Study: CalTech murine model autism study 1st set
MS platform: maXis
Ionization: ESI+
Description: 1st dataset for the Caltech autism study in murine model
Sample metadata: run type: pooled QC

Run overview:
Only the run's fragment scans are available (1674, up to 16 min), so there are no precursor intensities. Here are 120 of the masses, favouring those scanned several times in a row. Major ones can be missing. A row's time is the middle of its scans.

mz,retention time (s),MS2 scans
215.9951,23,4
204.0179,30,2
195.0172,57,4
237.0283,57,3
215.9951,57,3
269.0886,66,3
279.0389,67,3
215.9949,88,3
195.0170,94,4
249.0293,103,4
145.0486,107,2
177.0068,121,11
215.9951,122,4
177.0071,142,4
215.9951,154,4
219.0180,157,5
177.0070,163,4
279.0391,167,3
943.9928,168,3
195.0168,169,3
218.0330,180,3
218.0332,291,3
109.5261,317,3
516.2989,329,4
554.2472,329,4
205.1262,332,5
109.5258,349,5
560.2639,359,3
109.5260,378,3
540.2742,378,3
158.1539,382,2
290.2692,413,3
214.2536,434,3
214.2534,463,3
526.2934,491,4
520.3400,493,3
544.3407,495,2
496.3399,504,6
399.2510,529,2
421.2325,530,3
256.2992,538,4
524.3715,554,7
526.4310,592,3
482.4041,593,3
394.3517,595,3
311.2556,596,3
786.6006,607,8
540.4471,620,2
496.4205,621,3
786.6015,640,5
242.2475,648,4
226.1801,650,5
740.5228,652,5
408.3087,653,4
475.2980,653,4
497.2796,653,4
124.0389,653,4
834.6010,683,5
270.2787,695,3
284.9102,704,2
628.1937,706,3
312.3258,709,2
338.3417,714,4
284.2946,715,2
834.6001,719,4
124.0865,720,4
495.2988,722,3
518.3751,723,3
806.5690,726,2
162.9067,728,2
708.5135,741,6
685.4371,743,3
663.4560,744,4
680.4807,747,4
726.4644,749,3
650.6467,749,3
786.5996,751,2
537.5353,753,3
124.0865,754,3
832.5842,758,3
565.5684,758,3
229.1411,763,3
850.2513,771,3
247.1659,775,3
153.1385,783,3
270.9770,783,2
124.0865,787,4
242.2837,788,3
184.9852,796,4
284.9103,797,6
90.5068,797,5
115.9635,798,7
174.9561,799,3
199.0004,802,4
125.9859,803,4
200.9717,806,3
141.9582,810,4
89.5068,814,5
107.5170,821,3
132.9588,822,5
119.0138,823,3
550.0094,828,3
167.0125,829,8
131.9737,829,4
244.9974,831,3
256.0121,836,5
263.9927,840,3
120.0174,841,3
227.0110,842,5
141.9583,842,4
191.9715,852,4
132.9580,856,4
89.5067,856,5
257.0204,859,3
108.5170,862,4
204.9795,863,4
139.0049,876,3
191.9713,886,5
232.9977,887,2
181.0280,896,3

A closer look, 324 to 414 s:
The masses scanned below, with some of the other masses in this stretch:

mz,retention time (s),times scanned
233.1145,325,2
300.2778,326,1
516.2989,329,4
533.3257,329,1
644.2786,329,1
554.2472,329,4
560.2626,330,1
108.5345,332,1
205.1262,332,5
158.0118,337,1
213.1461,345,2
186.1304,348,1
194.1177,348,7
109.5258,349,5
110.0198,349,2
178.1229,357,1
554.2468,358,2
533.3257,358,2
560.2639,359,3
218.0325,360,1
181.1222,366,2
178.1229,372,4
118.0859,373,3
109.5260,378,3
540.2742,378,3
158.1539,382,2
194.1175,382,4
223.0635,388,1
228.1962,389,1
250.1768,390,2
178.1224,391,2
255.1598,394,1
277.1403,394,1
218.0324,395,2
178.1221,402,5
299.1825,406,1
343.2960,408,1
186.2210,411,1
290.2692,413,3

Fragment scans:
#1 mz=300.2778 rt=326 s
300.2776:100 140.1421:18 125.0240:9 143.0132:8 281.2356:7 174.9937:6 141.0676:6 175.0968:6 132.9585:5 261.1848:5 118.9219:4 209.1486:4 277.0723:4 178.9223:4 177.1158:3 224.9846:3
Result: Not annotated.

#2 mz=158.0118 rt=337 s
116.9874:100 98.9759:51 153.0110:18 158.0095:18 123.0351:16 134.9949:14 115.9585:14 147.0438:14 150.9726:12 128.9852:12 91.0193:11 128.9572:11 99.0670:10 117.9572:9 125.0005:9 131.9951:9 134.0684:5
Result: Ion formula probably C2H8NO5S+. Another ion of the same compound would help confirm this. Some main peaks are unassigned, so the spectrum may be mixed.

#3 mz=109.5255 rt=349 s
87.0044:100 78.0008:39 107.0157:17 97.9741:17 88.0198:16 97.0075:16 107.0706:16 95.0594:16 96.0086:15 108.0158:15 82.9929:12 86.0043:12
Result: No confident match or formula.

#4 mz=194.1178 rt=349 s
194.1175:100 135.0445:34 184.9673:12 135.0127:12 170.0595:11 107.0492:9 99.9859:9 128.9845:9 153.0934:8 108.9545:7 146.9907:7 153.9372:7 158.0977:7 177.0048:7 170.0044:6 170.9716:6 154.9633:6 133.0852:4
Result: Ion formula probably C11H16NO2+.

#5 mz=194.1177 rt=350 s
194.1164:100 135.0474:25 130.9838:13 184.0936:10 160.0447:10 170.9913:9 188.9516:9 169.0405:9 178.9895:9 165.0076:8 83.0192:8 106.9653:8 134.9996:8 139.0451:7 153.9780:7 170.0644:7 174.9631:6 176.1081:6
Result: Ion formula probably C11H16NO2+.

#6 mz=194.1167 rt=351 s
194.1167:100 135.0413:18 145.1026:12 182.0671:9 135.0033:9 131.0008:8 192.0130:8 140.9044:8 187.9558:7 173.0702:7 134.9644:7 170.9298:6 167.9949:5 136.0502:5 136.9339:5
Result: Ion formula probably C11H16NO2+.

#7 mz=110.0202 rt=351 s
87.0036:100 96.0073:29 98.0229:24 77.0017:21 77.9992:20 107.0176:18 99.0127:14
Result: Unassigned.

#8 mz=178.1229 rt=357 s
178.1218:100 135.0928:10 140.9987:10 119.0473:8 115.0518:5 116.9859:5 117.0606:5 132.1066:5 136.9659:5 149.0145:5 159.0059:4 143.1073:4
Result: Ion formula probably C11H16NO+.

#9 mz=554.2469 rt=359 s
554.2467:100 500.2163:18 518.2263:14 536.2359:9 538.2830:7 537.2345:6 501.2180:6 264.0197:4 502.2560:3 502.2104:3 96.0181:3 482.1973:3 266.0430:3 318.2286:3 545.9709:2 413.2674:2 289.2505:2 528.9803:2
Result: Mass differences fit H2O to 536.2359, 2 H2O to 518.2263, 3 H2O to 500.2163. Ranked ion formulas (unconfirmed): C27H37N3NaO8+ 0.18; C27H35F3N3O6+ 0.11; C29H36N3O8+ 0.10.

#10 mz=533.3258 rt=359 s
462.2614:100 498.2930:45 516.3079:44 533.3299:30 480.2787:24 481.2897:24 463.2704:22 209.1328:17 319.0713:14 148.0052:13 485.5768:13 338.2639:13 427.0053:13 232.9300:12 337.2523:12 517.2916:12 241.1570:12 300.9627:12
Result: [M+NH4]+ of C26H45NO7S; a weak lead is Taurocholic acid, CC(CCC(=O)NCCS(=O)(=O)O)C1CCC2C3C(O)CC4CC(O)CCC4(C)C3CC(O)C12C or something close to it. Confidence 0.55. Likely class: Steroids and steroid derivatives.
Ranked candidates for C26H45NO7S [M+NH4]+:
  0.21 Taurocholic acid, CC(CCC(=O)NCCS(=O)(=O)O)C1CCC2C3C(O)CC4CC(O)CCC4(C)C3CC(O)C12C
  0.12 CC(CCC(=O)NCCS(=O)(=O)O)C1CCC2C3(O)CCC4CC(O)CCC4(C)C3CC(O)C12C
  0.10 CC(CCC(=O)NCCS(=O)(=O)O)C1CCC2C3CC(O)C4CC(O)CCC4(C)C3CC(O)C12C
  0.06 CC1CC(O)CC2CC(O)C3C(CC(O)C4(C)C(C(C)CCC(=O)NCCS(=O)(=O)O)CCC34)C12
  0.51 other
Fragment ions:
  m/z 533.3299 C26H49N2O7S+ (precursor)
  m/z 517.2916 C25H45N2O7S+
  m/z 481.2897 C22H45N2O7S+
  m/z 480.2787 C26H42NO5S+
  m/z 463.2704 C23H43O7S+
  m/z 319.0713 C12H17NO7S+•
  m/z 241.1570 C17H21O+
  m/z 209.1328 C16H17+
  m/z 148.0052 C4H6NO3S+

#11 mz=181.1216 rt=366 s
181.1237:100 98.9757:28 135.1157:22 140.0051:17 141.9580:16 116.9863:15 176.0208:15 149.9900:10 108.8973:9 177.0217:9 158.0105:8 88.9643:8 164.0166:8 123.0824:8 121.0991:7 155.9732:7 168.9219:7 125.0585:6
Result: Mass differences fit CH2O2 to 135.1157, C4H8 to 125.0585.

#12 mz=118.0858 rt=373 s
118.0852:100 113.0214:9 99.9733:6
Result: Ion formula probably C5H12NO2+. This scan alone may not settle the call.

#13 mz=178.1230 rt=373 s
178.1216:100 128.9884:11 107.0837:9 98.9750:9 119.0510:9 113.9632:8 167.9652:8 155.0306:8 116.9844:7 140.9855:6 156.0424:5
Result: Ion formula probably C11H16NO+. This scan alone may not settle the call.

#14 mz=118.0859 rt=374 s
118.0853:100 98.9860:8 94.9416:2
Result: Ion formula probably C5H12NO2+. This scan alone may not settle the call.

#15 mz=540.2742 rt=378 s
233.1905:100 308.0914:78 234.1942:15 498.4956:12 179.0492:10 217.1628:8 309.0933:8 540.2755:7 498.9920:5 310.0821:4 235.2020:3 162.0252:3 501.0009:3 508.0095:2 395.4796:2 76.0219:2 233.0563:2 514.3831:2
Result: Likely formula C26H41N3O7S ([M+H]+, ion C26H42N3O7S+). Confidence 0.89. Likely class: Carboxylic acids and derivatives. This scan alone may not settle the call.
Fragment ions:
  m/z 540.2755 C26H42N3O7S+ (precursor)
  m/z 233.1905 C16H25O+
  m/z 217.1628 C12H25OS+

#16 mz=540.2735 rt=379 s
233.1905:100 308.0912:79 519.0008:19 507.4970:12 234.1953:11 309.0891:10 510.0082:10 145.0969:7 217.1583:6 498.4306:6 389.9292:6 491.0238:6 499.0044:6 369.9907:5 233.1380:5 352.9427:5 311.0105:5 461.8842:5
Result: Likely formula C26H41N3O7S ([M+H]+, ion C26H42N3O7S+). Confidence 0.89. Likely class: Carboxylic acids and derivatives. This scan alone may not settle the call.
Fragment ions:
  m/z 309.0891 C14H17N2O4S+
  m/z 308.0912 C10H18N3O6S+
  m/z 233.1905 C16H25O+
  m/z 233.1380 C11H21O5+
  m/z 217.1583 C15H21O+
  m/z 145.0969 C6H13N2O2+

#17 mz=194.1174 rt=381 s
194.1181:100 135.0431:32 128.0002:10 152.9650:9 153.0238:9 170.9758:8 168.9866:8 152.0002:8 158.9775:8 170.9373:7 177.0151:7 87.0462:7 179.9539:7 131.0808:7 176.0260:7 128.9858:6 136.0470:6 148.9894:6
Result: Ion formula probably C11H16NO2+.

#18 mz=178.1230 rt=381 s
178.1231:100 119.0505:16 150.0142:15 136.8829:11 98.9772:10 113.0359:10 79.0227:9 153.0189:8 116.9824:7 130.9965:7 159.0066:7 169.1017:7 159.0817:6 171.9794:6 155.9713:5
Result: Ion formula probably C11H16NO+. This scan alone may not settle the call.

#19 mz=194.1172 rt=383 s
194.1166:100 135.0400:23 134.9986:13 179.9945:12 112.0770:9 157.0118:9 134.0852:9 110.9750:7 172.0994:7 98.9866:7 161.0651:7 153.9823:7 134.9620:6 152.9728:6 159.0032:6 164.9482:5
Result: Ion formula probably C11H16NO2+.

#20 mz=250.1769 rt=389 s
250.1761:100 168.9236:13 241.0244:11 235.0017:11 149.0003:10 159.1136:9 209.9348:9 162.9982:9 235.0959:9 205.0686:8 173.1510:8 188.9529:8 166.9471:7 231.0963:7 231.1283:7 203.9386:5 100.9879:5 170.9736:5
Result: Composition C13H25NNaO2+; not identified further. Another ion of the same compound would help confirm this.

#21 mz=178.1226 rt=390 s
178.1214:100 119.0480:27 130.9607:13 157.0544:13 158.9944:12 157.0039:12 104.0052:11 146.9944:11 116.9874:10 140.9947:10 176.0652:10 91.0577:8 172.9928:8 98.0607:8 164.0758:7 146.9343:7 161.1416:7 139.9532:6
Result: Likely formula C11H15NO ([M+H]+, ion C11H16NO+).

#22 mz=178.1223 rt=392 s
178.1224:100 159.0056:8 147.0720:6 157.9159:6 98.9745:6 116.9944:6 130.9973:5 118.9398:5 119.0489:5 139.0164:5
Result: Ion formula probably C11H16NO+.

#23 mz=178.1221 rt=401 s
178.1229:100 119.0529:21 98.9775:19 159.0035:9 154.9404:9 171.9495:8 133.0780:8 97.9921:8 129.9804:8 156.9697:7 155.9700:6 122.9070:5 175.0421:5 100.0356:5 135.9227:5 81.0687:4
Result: Ion formula probably C11H16NO+. This scan alone may not settle the call.

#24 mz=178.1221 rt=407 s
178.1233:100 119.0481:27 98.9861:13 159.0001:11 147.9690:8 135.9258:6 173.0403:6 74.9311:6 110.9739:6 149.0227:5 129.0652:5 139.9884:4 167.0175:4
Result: Ion formula probably C11H16NO+.

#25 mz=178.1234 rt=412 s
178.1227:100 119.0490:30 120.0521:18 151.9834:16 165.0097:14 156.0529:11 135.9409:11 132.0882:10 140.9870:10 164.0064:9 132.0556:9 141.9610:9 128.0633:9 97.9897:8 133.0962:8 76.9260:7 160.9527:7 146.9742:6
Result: Ion formula probably C11H16NO+. This scan alone may not settle the call.

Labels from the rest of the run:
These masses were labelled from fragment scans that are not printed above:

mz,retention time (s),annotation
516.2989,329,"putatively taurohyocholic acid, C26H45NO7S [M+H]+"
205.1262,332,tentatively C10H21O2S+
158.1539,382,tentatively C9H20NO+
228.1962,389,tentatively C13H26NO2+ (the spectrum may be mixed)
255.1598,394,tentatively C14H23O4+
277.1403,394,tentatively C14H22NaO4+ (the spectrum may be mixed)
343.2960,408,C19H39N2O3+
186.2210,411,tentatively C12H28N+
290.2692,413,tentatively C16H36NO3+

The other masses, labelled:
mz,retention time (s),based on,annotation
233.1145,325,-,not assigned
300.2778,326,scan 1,not assigned
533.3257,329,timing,probably [M+NH4]+ of the molecule that gives 516.2989 (putatively taurohyocholic acid)
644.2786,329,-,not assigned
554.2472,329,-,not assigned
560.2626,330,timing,probably [M+2Na-H]+ of the molecule that gives 516.2989 (putatively taurohyocholic acid)
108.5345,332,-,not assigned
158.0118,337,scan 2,tentatively C2H8NO5S+ (the spectrum may be mixed)
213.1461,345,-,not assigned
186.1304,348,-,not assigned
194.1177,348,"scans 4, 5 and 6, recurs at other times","tentatively C11H16NO2+ (perhaps background, or a peak's tail)"
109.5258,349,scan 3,not assigned
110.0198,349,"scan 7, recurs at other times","not assigned (perhaps background, or a peak's tail)"
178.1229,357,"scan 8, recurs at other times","tentatively C11H16NO+ (perhaps background, or a peak's tail)"
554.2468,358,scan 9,not assigned
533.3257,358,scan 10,"tentatively Taurocholic acid or an isomer, C26H45NO7S [M+NH4]+"
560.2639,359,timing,probably [M+2Na-H]+ of the molecule that gives 533.3257 (tentatively Taurocholic acid or an isomer)
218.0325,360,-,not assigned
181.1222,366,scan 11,not assigned
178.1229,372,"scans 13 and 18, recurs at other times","tentatively C11H16NO+ (perhaps background, or a peak's tail)"
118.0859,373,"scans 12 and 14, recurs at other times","tentatively C5H12NO2+ (perhaps background, or a peak's tail)"
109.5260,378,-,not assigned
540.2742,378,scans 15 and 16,probably C26H41N3O7S [M+H]+
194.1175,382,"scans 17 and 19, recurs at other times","tentatively C11H16NO2+ (perhaps background, or a peak's tail)"
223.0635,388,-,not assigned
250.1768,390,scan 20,probably C13H25NNaO2+
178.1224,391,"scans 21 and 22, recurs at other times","probably C11H15NO [M+H]+ (perhaps background, or a peak's tail)"
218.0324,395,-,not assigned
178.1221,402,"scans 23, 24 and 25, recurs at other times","tentatively C11H16NO+ (perhaps background, or a peak's tail)"
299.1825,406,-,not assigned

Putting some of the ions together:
- At 329 s, 3 masses probably come from one molecule, putatively taurohyocholic acid (C26H45NO7S): 516.2989 [M+H]+, 533.3257 [M+NH4]+ and 560.2626 [M+2Na-H]+.
- At 358 s, 2 masses probably come from one molecule, tentatively Taurocholic acid or an isomer (C26H45NO7S): 533.3257 [M+NH4]+ and 560.2639 [M+2Na-H]+.